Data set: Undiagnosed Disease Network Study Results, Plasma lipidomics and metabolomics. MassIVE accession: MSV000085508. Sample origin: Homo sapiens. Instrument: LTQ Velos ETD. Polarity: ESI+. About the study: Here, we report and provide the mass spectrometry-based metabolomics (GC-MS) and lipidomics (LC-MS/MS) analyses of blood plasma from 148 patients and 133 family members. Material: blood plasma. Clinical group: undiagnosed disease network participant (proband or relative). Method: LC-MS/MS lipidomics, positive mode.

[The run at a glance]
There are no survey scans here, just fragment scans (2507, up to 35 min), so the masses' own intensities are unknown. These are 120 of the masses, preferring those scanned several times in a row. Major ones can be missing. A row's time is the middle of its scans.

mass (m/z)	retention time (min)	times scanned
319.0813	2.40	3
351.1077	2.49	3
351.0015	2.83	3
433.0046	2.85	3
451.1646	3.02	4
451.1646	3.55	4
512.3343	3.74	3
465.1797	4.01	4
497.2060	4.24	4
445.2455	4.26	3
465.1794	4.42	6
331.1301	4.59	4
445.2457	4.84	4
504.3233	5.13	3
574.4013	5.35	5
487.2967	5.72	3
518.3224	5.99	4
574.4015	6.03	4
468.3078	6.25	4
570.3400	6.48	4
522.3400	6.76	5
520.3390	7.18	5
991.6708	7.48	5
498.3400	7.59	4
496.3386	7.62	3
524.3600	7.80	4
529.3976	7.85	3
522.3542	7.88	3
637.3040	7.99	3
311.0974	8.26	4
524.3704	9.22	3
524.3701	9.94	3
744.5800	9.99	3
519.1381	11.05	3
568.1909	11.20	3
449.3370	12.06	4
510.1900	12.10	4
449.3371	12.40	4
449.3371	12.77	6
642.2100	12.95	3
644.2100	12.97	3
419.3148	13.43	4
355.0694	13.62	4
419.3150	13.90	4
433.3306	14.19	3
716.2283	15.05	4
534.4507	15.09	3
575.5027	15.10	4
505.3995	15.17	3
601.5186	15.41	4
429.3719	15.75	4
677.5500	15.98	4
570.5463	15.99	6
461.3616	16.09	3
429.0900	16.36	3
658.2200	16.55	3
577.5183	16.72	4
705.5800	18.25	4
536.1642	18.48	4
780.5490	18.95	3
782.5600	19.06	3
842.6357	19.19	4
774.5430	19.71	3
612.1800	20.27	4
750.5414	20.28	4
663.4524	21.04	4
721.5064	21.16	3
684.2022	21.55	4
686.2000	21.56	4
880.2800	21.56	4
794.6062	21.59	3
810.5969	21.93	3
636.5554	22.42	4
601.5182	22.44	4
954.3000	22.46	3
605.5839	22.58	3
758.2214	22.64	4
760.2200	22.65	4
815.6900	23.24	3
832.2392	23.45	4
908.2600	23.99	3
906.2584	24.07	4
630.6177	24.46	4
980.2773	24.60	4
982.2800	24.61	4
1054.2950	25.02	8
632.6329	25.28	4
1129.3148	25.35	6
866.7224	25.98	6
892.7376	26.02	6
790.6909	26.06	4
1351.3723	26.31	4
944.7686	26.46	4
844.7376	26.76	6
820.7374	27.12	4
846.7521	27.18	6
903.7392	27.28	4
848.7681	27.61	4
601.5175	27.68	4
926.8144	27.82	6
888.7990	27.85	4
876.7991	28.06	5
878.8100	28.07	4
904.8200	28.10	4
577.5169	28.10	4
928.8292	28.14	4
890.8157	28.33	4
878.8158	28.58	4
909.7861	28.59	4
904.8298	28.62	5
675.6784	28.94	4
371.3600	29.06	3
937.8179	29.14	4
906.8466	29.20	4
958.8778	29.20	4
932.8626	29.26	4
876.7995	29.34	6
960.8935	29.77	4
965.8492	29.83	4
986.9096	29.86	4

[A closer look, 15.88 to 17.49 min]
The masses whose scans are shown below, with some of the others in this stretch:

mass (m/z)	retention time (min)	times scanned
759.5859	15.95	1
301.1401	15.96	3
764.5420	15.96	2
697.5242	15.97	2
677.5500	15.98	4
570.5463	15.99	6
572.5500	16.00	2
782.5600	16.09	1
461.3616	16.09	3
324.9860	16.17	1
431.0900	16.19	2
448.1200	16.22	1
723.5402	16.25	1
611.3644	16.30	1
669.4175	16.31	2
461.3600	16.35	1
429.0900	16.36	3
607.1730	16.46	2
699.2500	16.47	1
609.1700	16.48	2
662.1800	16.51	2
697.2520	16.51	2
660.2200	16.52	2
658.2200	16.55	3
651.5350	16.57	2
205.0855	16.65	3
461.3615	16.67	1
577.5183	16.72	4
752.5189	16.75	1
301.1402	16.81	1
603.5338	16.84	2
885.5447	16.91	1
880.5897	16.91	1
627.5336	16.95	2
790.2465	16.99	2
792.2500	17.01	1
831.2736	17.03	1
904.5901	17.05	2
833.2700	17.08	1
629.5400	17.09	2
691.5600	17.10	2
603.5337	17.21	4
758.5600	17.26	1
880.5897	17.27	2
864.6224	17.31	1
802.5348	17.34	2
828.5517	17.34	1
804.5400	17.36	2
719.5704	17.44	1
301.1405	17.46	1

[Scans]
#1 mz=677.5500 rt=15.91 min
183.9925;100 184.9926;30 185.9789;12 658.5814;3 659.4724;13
Reads as inorganic or metal-containing ion. A better scan would help confirm this. Estimated probability 0.78.

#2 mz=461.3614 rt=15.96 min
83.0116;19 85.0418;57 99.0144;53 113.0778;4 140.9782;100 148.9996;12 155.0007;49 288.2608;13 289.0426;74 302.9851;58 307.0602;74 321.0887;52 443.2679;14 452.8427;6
The ion is C29H49O4+. A better scan would help confirm this. Some main peaks are unassigned, so the spectrum may be mixed.

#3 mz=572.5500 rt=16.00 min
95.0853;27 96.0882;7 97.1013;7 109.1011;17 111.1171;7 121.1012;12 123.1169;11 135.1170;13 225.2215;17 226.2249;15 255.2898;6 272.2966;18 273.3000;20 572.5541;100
Fragments with one fitting formula: 135.1170 C10H15+, 123.1169 C9H15+, 121.1012 C9H13+, 111.1171 C8H15+, 109.1011 C8H13+, 97.1013 C7H13+, 95.0853 C7H11+. No formula scored well. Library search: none.

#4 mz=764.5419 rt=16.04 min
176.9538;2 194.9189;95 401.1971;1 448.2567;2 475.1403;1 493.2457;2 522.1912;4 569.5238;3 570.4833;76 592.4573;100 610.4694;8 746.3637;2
Best ion formula, uncertain: C40H79NO10P+. A better scan would help confirm this.

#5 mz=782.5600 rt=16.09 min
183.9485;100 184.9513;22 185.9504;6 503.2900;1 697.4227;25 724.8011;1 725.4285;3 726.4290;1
Best ion formula, uncertain: C44H79NO8P+. The selected precursor is its M+2 isotope peak.

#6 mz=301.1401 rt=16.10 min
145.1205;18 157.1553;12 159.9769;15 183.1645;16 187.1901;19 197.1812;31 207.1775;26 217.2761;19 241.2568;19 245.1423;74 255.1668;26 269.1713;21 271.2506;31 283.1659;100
The ion is C16H22NaO4+. Another ion of the same compound would help confirm this.

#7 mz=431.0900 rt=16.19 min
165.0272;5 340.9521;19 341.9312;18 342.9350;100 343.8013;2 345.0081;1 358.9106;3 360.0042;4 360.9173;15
Reads as inorganic or metal-containing ion. A better scan would help confirm this. Estimated probability 0.78.

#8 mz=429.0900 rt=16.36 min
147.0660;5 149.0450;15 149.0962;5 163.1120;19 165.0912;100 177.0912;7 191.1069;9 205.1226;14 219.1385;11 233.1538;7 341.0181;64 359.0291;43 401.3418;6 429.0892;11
Reads as siloxane background ion. Estimated probability 0.95.

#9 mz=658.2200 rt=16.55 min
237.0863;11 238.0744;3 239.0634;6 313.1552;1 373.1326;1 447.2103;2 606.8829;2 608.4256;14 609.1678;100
Ranked ion formulas (unconfirmed): C29H37N3NaO13+ 0.15. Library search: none.

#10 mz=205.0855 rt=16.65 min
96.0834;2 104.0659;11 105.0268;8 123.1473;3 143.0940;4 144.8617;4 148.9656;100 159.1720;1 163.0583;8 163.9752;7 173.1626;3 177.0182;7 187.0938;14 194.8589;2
Best ion formula, uncertain: C12H13O3+. A better scan would help confirm this. Some main peaks are unassigned, so the spectrum may be mixed.

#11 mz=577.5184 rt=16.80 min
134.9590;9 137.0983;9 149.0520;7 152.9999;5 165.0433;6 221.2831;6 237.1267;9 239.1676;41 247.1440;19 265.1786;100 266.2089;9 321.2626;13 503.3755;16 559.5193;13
The ion is C37H69O4+. A better scan would help confirm this.

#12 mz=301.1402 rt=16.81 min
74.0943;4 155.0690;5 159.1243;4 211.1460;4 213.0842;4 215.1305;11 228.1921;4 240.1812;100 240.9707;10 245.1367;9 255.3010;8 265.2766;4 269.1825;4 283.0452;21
The ion is C16H22NaO4+. Another ion of the same compound would help confirm this.

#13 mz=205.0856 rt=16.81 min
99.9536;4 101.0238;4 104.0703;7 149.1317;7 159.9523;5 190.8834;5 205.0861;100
Best ion formula, uncertain: C12H13O3+. A better scan would help confirm this.

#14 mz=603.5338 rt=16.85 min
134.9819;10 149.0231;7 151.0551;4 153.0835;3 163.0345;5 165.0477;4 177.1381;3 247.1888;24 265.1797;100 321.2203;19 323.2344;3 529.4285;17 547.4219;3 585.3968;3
Best ion formula, uncertain: C39H71O4+. Estimated probability 0.73.
Assigned peaks: 149.0231 = C8H5O3+; 151.0551 = C12H7+; 265.1797 = C16H25O3+

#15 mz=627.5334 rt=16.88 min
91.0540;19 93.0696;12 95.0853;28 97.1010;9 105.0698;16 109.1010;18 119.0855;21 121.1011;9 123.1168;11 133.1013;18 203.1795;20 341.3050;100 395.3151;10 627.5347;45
Best ion formula, uncertain: C41H71O4+.
Assigned peaks: 91.0540 = C7H7+; 93.0696 = C7H9+; 95.0853 = C7H11+; 97.1010 = C7H13+; 105.0698 = C8H9+; 109.1010 = C8H13+; 119.0855 = C9H11+; 121.1011 = C9H13+; 123.1168 = C9H15+; 133.1013 = C10H13+; 203.1795 = C15H23+; 341.3050 = C21H41O3+; 395.3151 = C24H43O4+; 627.5347 = C41H71O4+ (precursor)

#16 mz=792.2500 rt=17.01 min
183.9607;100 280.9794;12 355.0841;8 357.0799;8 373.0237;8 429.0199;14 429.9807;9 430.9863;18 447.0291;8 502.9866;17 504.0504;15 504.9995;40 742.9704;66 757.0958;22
Reads as siloxane background ion. A better scan would help confirm this. Estimated probability 0.93.

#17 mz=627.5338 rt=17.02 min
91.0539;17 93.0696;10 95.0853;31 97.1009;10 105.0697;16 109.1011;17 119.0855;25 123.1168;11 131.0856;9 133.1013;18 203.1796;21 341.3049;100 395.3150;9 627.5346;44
Best ion formula, uncertain: C41H71O4+.
Assigned peaks: 91.0539 = C7H7+; 93.0696 = C7H9+; 95.0853 = C7H11+; 97.1009 = C7H13+; 105.0697 = C8H9+; 109.1011 = C8H13+; 119.0855 = C9H11+; 123.1168 = C9H15+; 131.0856 = C10H11+; 133.1013 = C10H13+; 203.1796 = C15H23+; 341.3049 = C21H41O3+; 395.3150 = C24H43O4+; 627.5346 = C41H71O4+ (precursor)

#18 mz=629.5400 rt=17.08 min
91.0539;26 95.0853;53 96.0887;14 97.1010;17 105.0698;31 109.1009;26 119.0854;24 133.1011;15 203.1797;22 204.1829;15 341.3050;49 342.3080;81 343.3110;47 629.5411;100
Best ion formula, uncertain: C41H71O4+. Estimated probability 0.83. Class: Glycerolipids. The selected precursor is its M+2 isotope peak.

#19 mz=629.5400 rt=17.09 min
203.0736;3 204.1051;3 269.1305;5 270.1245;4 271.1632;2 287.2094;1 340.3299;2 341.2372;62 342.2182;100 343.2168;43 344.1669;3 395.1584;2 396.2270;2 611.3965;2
Best ion formula, uncertain: C41H71O4+. The selected precursor is its M+2 isotope peak.

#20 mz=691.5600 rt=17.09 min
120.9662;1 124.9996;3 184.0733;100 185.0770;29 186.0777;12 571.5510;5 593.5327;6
Reads as inorganic or metal-containing ion. A better scan would help confirm this. Estimated probability 0.71.

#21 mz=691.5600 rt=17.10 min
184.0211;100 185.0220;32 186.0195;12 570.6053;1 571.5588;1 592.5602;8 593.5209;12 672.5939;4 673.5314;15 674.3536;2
Reads as inorganic or metal-containing ion. A better scan would help confirm this. Estimated probability 0.65.

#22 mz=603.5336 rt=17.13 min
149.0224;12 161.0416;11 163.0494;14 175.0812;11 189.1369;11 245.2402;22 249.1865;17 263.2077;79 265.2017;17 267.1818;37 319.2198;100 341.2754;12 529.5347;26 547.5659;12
Best ion formula, uncertain: C39H71O4+. Some main peaks are unassigned, so the spectrum may be mixed.

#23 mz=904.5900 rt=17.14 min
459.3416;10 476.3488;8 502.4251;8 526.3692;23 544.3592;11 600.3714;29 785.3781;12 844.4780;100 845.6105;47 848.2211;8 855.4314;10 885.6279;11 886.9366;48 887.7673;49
Best ion formula, uncertain: C47H87NO13P+. A better scan would help confirm this. Some main peaks are unassigned, so the spectrum may be mixed.

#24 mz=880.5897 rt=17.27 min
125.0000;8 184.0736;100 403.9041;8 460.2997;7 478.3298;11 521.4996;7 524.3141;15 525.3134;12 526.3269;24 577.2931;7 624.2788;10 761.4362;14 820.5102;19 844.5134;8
Best ion formula, uncertain: C45H87NO13P+. Estimated probability 0.59.
Assigned peaks: 125.0000 = C2H6O4P+; 184.0736 = C5H15NO4P+; 460.2997 = C34H38N+; 820.5102 = C42H77O13P+•

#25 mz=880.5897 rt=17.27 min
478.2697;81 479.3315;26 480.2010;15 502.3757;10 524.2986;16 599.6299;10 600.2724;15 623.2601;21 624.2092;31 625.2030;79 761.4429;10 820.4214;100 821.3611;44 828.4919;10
Best ion formula, uncertain: C45H87NO13P+. Some main peaks are unassigned, so the spectrum may be mixed.

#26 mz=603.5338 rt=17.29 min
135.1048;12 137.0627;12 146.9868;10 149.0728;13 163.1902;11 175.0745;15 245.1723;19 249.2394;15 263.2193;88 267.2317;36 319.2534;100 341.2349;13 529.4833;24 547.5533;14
Best ion formula, uncertain: C39H71O4+.

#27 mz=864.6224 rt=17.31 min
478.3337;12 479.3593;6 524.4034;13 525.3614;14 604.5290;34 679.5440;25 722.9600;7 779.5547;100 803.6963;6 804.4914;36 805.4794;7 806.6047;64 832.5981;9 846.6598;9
Best ion formula, uncertain: C46H90NO11S+. A better scan would help confirm this. Estimated probability 0.70.
Assigned peaks: 479.3593 = C25H51O8+; 525.3614 = C26H53O10+; 604.5290 = C38H70NO4+; 832.5981 = C45H86NO10S+ loss of CH4O

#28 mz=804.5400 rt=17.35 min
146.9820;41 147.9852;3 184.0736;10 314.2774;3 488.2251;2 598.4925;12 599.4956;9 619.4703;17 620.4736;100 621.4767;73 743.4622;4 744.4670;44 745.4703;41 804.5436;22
Tentatively the lipid PC 36:5 (C44H78NO8P, [M+Na]+). The selected precursor is its M+2 isotope peak. Estimated probability 0.66.

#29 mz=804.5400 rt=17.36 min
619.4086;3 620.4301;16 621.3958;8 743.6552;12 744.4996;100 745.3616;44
Best ion formula, uncertain: C44H78NNaO8P+. The selected precursor is its M+2 isotope peak.

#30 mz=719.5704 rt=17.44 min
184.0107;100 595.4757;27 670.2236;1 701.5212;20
Best ion formula, uncertain: C39H80N2O7P+. A better scan would help confirm this.

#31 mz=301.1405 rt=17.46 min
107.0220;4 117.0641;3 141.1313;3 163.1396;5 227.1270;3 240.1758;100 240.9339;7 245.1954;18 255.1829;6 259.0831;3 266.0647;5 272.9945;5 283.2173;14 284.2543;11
The ion is C16H22NaO4+. Another ion of the same compound would help confirm this.

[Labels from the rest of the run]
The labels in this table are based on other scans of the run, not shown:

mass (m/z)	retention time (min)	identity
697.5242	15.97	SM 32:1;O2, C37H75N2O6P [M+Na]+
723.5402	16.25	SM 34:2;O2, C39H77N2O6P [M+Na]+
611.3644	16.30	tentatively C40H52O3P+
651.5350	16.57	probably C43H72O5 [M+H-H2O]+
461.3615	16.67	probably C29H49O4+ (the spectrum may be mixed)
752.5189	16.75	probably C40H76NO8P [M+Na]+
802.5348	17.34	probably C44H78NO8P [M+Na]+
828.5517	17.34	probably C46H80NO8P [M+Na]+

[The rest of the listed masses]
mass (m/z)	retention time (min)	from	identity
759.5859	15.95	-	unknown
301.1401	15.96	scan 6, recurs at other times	probably C16H22NaO4+ (perhaps background, or a peak's tail)
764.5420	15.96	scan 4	tentatively C40H79NO10P+
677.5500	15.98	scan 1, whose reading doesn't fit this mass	unknown
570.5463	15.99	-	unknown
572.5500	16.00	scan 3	unknown
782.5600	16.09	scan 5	perhaps an isotope peak of C44H79NO8P+
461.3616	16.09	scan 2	probably C29H49O4+ (the spectrum may be mixed)
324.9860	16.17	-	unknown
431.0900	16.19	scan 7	probably an inorganic or metal-containing ion
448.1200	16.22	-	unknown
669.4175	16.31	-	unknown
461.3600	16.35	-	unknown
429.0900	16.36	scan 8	probably a siloxane background ion
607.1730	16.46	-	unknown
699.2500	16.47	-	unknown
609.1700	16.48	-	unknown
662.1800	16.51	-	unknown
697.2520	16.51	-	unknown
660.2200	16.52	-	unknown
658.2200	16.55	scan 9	unknown
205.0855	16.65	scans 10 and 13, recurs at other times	tentatively C12H13O3+ (the spectrum may be mixed) (perhaps background, or a peak's tail)
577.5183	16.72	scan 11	probably C37H69O4+
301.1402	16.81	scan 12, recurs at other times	probably C16H22NaO4+ (perhaps background, or a peak's tail)
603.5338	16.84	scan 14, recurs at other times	tentatively C39H71O4+ (perhaps background, or a peak's tail)
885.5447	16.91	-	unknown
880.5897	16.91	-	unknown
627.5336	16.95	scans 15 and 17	tentatively C41H71O4+
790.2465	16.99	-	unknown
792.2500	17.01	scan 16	probably a siloxane background ion
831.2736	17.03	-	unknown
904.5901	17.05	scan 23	tentatively C47H87NO13P+ (the spectrum may be mixed)
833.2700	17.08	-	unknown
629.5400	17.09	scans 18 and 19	perhaps an isotope peak of C41H71O4+
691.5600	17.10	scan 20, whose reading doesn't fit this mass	unknown
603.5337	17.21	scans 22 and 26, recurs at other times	tentatively C39H71O4+ (the spectrum may be mixed) (perhaps background, or a peak's tail)
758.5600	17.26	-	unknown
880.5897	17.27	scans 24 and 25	tentatively C45H87NO13P+
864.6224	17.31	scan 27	tentatively C46H90NO11S+
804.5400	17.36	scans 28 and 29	perhaps an isotope peak of C44H78NNaO8P+
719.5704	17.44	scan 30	tentatively C39H80N2O7P+
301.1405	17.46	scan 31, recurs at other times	probably C16H22NaO4+ (perhaps background, or a peak's tail)